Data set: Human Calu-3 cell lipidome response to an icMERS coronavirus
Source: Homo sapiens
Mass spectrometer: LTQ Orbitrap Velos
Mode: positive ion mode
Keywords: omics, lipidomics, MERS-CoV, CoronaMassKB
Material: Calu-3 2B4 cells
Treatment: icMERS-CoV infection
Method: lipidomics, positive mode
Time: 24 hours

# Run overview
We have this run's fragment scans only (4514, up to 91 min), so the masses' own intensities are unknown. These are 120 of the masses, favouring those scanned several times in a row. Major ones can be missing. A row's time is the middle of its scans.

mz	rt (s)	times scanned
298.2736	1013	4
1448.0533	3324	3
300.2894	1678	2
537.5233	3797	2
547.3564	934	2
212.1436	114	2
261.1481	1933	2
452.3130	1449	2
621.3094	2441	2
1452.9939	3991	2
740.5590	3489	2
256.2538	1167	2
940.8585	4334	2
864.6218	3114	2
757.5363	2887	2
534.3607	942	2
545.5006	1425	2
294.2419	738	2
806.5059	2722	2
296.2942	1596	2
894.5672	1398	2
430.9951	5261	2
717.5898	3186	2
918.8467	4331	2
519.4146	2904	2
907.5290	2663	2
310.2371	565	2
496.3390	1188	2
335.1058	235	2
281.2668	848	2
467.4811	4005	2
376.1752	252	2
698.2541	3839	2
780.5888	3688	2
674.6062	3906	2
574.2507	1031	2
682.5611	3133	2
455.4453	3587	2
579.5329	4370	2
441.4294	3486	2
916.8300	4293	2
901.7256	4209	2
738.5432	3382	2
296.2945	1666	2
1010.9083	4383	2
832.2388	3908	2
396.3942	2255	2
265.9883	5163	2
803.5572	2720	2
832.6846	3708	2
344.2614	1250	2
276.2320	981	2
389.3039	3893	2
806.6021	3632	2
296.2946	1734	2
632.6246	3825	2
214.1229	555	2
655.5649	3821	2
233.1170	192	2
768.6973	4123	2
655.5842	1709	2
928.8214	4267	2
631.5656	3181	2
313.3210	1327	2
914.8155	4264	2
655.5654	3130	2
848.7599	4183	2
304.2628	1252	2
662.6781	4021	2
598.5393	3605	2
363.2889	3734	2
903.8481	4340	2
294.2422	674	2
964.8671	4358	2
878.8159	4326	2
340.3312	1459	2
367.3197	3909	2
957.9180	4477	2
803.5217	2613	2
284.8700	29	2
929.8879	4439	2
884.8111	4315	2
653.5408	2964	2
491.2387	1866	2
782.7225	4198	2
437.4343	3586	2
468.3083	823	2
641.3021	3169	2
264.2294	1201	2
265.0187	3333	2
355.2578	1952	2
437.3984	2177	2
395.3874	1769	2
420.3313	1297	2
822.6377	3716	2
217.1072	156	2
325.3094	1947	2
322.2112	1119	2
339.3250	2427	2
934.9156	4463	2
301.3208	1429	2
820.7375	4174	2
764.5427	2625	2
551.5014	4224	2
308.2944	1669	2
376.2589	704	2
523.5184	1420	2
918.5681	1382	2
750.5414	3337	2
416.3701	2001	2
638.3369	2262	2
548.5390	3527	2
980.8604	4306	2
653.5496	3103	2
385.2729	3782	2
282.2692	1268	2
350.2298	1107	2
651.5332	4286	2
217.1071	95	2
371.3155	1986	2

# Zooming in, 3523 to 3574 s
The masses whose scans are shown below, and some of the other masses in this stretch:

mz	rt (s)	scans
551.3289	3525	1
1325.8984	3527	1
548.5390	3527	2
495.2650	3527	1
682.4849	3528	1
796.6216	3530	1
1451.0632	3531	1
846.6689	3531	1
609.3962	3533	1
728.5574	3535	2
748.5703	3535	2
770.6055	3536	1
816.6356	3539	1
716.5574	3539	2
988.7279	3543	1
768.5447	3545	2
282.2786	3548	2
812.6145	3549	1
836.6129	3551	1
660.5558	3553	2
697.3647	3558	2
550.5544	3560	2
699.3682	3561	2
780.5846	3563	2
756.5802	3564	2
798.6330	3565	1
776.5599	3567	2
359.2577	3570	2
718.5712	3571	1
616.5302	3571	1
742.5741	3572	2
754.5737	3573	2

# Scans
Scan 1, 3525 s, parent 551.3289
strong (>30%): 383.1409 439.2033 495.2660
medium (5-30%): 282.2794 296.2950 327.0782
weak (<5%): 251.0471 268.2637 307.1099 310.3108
[M+H]+ of C34H47O4P; best candidate, uncertain: bis(2,4-ditert-butylphenyl) phenyl phosphate, CC(C)(C)c1ccc(OP(=O)(Oc2ccccc2)Oc2ccc(C(C)(C)C)cc2C(C)(C)C)c(C(C)(C)C)c1. Class: Organic phosphoric acids and derivatives.
Chance of each structure for C34H47O4P [M+H]+:
- bis(2,4-ditert-butylphenyl) phenyl phosphate, CC(C)(C)c1ccc(OP(=O)(Oc2ccccc2)Oc2ccc(C(C)(C)C)cc2C(C)(C)C)c(C(C)(C)C)c1 0.55
- not listed 0.45
Peak formulas, by exact mass:
- 495.2660 C30H40O4P+ loss of C4H8
- 439.2033 C26H32O4P+
- 383.1409 C22H24O4P+
- 327.0782 C18H16O4P+

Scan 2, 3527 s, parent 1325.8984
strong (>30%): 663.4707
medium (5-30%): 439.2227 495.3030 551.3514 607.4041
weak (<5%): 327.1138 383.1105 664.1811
Ion formula probably C84H127O8P2+. This ion alone may not settle the call. Much of the strong signal is not assigned to this ion.

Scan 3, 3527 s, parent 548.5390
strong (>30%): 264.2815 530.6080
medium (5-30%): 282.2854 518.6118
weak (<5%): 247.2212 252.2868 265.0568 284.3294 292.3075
Composition C36H70NO2+; not identified further. This scan alone may not settle the call. Much of the strong signal is not assigned to this ion.

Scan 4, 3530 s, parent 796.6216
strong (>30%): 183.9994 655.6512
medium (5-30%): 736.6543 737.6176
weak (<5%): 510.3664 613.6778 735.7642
Ion formula probably C46H87NO7P+. This scan alone may not settle the call.

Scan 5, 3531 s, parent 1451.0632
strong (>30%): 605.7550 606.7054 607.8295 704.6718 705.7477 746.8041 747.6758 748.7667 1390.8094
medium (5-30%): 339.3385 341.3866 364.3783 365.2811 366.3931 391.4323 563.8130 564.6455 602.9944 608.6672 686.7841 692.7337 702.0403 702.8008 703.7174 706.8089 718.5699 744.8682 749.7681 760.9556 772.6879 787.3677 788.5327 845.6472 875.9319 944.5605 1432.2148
Ion formula probably C79H154NO17P2+. This scan alone may not settle the call. Much of the strong signal is not assigned to this ion.

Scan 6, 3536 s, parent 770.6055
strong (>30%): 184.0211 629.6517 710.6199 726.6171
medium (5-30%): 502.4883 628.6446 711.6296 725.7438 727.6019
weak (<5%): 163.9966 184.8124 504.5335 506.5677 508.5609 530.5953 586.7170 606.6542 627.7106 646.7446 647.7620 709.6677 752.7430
Ion formula probably C44H85NO7P+.

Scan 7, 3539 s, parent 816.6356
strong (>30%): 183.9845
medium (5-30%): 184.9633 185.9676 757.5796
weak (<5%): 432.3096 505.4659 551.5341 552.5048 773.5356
Ion formula probably C46H89NO8P+. The selected precursor is its M+2 isotope peak.

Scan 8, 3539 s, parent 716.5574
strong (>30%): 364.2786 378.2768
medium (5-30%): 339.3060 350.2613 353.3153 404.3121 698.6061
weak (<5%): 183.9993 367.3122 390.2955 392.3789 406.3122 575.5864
Ion C40H79NO7P+, likely [M+H]+ of C40H78NO7P; structure open. Class: Glycerophospholipids. This scan alone may not settle the call.
Peak formulas, by exact mass:
- 378.2768 C19H41NO4P+
- 339.3060 C25H39+

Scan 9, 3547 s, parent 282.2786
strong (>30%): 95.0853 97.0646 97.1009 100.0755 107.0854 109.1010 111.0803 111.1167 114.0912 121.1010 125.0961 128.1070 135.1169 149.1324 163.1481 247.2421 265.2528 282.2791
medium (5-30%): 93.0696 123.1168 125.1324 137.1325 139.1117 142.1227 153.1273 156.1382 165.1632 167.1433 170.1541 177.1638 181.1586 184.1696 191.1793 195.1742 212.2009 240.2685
Tentatively the lipid FA 18:1 amide (C18H35NO, [M+H]+).
Peak formulas, by exact mass:
- 282.2791 C18H36NO+ precursor
- 265.2528 C18H33O+ loss of NH3
- 247.2421 C18H31+ loss of H2O + NH3
- 240.2685 C16H34N+ loss of C2H2O
- 212.2009 C13H26NO+ loss of C5H10
- 195.1742 C13H23O+ loss of C5H13N
- 184.1696 C11H22NO+ loss of C7H14
- 181.1586 C12H21O+
- 170.1541 C10H20NO+
- 167.1433 C11H19O+
- 165.1632 C12H21+
- 156.1382 C9H18NO+
- 153.1273 C10H17O+
- 149.1324 C11H17+
- 142.1227 C8H16NO+
- 139.1117 C9H15O+
- 137.1325 C10H17+
- 135.1169 C10H15+
- 128.1070 C7H14NO+
- 125.1324 C9H17+
- 125.0961 C8H13O+
- 123.1168 C9H15+
- 121.1010 C9H13+
- 114.0912 C6H12NO+
- 111.1167 C8H15+
- 111.0803 C7H11O+
- 109.1010 C8H13+
- 107.0854 C8H11+
- 100.0755 C5H10NO+
- 97.1009 C7H13+
- 97.0646 C6H9O+
- 95.0853 C7H11+
- 93.0696 C7H9+

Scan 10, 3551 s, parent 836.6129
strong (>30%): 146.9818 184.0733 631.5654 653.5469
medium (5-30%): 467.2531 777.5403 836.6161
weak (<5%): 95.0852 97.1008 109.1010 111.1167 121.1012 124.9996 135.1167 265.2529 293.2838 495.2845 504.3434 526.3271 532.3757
Ion C46H88NNaO8P+, likely [M+Na]+ of C46H88NO8P; structure open. Class: Glycerophospholipids. This scan alone may not settle the call.
Peak formulas, by exact mass:
- 836.6161 C46H88NNaO8P+ precursor
- 777.5403 C43H79NaO8P+ loss of C3H9N
- 467.2531 C23H41NaO6P+
- 146.9818 C2H5NaO4P+

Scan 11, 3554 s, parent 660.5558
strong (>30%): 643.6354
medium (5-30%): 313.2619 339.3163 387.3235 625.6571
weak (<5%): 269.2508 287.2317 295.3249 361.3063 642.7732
Ion formula probably C41H74NO5+. Much of the strong signal is not assigned to this ion.

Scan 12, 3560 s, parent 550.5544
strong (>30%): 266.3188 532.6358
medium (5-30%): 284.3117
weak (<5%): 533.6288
Composition C36H72NO2+; not identified further. This scan alone may not settle the call. Much of the strong signal is not assigned to this ion.

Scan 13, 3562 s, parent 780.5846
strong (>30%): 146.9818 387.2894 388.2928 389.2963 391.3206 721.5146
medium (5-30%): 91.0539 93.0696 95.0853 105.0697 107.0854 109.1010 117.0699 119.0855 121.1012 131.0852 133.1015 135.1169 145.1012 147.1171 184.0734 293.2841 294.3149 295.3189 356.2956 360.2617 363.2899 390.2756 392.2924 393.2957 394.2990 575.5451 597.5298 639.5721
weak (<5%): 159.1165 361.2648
Ion formula probably C45H83NO7P+. This scan alone may not settle the call.
Peak formulas, by exact mass:
- 721.5146 C42H74O7P+ loss of C3H9N
- 639.5721 C43H75O3+
- 392.2924 C20H43NO4P+
- 391.3206 C25H43O3+
- 390.2756 C20H41NO4P+
- 387.2894 C25H39O3+
- 363.2899 C23H39O3+
- 356.2956 C24H38NO+
- 294.3149 C20H40N+
- 293.2841 C20H37O+
- 184.0734 C5H15NO4P+
- 159.1165 C12H15+
- 147.1171 C11H15+
- 145.1012 C11H13+
- 135.1169 C10H15+
- 133.1015 C10H13+
- 131.0852 C10H11+
- 121.1012 C9H13+
- 119.0855 C9H11+
- 117.0699 C9H9+
- 109.1010 C8H13+
- 107.0854 C8H11+
- 105.0697 C8H9+
- 95.0853 C7H11+
- 93.0696 C7H9+
- 91.0539 C7H7+

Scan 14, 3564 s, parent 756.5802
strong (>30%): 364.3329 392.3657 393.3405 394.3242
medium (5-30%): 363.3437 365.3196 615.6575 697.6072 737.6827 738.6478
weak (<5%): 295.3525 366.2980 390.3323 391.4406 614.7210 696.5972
Ion formula probably C43H81NO7P+. Class: Glycerophospholipids. The selected precursor is its M+2 isotope peak.

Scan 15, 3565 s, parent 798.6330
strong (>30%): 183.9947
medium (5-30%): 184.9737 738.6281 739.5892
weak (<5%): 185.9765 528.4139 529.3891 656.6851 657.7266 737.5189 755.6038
Ion formula probably C46H89NO7P+. This scan alone may not settle the call.

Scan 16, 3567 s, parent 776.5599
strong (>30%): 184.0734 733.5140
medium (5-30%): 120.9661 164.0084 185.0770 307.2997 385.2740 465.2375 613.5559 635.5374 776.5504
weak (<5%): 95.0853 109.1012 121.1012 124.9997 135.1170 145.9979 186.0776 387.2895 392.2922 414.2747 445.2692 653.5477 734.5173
Ion formula probably C45H79NO7P+. This scan alone may not settle the call.
Peak formulas, by exact mass:
- 776.5504 C45H79NO7P+ precursor
- 733.5140 C43H74O7P+ loss of C2H5N
- 613.5559 C41H73O3+
- 465.2375 C25H38O6P+
- 385.2740 C25H37O3+
- 307.2997 C21H39O+
- 184.0734 C5H15NO4P+

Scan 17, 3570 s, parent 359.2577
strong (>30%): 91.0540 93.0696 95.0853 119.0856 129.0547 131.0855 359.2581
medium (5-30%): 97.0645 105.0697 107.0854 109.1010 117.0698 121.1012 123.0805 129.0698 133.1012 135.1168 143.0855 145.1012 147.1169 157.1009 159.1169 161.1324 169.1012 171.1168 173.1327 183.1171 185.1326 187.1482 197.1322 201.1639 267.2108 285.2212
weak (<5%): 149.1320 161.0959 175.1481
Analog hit: FA 20:4;O | [M+H-H2O]+ | delta +56.0262 | +C3H4O. Ion formula C23H35O3+. Treat the relationship as a lead only.
Peak formulas, by exact mass:
- 359.2581 C23H35O3+ precursor
- 285.2212 C20H29O+ loss of C3H6O2
- 267.2108 C20H27+ loss of C3H8O3
- 201.1639 C15H21+
- 197.1322 C15H17+
- 187.1482 C14H19+
- 183.1171 C14H15+
- 175.1481 C13H19+
- 173.1327 C13H17+
- 171.1168 C13H15+
- 169.1012 C13H13+
- 161.1324 C12H17+
- 161.0959 C11H13O+
- 159.1169 C12H15+
- 157.1009 C12H13+
- 149.1320 C11H17+
- 147.1169 C11H15+
- 145.1012 C11H13+
- 143.0855 C11H11+
- 135.1168 C10H15+
- 133.1012 C10H13+
- 131.0855 C10H11+
- 129.0698 C10H9+
- 123.0805 C8H11O+
- 121.1012 C9H13+
- 119.0856 C9H11+
- 117.0698 C9H9+
- 109.1010 C8H13+
- 107.0854 C8H11+
- 105.0697 C8H9+
- 95.0853 C7H11+
- 93.0696 C7H9+
- 91.0540 C7H7+

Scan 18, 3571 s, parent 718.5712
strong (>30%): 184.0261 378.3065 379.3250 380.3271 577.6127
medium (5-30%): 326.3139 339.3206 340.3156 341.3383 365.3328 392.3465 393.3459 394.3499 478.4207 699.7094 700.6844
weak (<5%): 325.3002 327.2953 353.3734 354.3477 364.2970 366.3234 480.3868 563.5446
Ion formula probably C40H81NO7P+. This scan alone may not settle the call.

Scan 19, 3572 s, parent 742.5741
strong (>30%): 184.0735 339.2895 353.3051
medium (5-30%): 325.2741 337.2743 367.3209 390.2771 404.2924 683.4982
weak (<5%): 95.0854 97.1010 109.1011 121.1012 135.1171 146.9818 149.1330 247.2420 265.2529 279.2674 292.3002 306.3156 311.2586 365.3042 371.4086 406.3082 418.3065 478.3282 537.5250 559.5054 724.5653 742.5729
Ion formula probably C42H81NO7P+.
Peak formulas, by exact mass:
- 742.5729 C42H81NO7P+ precursor
- 683.4982 C39H72O7P+ loss of C3H9N
- 537.5250 C35H69O3+
- 404.2924 C21H43NO4P+
- 367.3209 C23H43O3+
- 353.3051 C22H41O3+
- 339.2895 C21H39O3+
- 337.2743 C21H37O3+
- 325.2741 C20H37O3+
- 184.0735 C5H15NO4P+

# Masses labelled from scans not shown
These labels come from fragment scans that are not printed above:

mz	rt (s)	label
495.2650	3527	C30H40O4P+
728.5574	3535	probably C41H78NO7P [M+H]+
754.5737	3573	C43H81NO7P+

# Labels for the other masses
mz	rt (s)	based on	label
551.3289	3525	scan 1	tentatively bis(2,4-ditert-butylphenyl) phenyl phosphate, C34H47O4P [M+H]+, usually a lab contaminant
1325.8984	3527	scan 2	tentatively C84H127O8P2+ (the spectrum may be mixed)
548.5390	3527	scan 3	probably C36H70NO2+ (the spectrum may be mixed)
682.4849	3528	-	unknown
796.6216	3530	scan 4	tentatively C46H87NO7P+
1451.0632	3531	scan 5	tentatively C79H154NO17P2+ (the spectrum may be mixed)
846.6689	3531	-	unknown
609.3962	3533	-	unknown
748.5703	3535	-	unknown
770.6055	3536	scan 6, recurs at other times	tentatively C44H85NO7P+ (perhaps background, or a peak's tail)
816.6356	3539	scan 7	perhaps an isotope peak of C46H89NO8P+
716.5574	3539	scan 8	probably C40H78NO7P [M+H]+
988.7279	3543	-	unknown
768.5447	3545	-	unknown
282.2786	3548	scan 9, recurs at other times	tentatively FA 18:1 amide, C18H35NO [M+H]+, usually a lab contaminant (perhaps background, or a peak's tail)
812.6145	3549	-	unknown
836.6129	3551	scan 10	probably C46H88NO8P [M+Na]+
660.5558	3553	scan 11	tentatively C41H74NO5+ (the spectrum may be mixed)
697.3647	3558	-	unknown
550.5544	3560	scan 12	probably C36H72NO2+ (the spectrum may be mixed)
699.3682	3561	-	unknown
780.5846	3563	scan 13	tentatively C45H83NO7P+
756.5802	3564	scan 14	perhaps an isotope peak of C43H81NO7P+
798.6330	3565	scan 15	tentatively C46H89NO7P+
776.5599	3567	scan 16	tentatively C45H79NO7P+
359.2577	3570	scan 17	C23H35O3+
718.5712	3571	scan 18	tentatively C40H81NO7P+
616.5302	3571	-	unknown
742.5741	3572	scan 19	tentatively C42H81NO7P+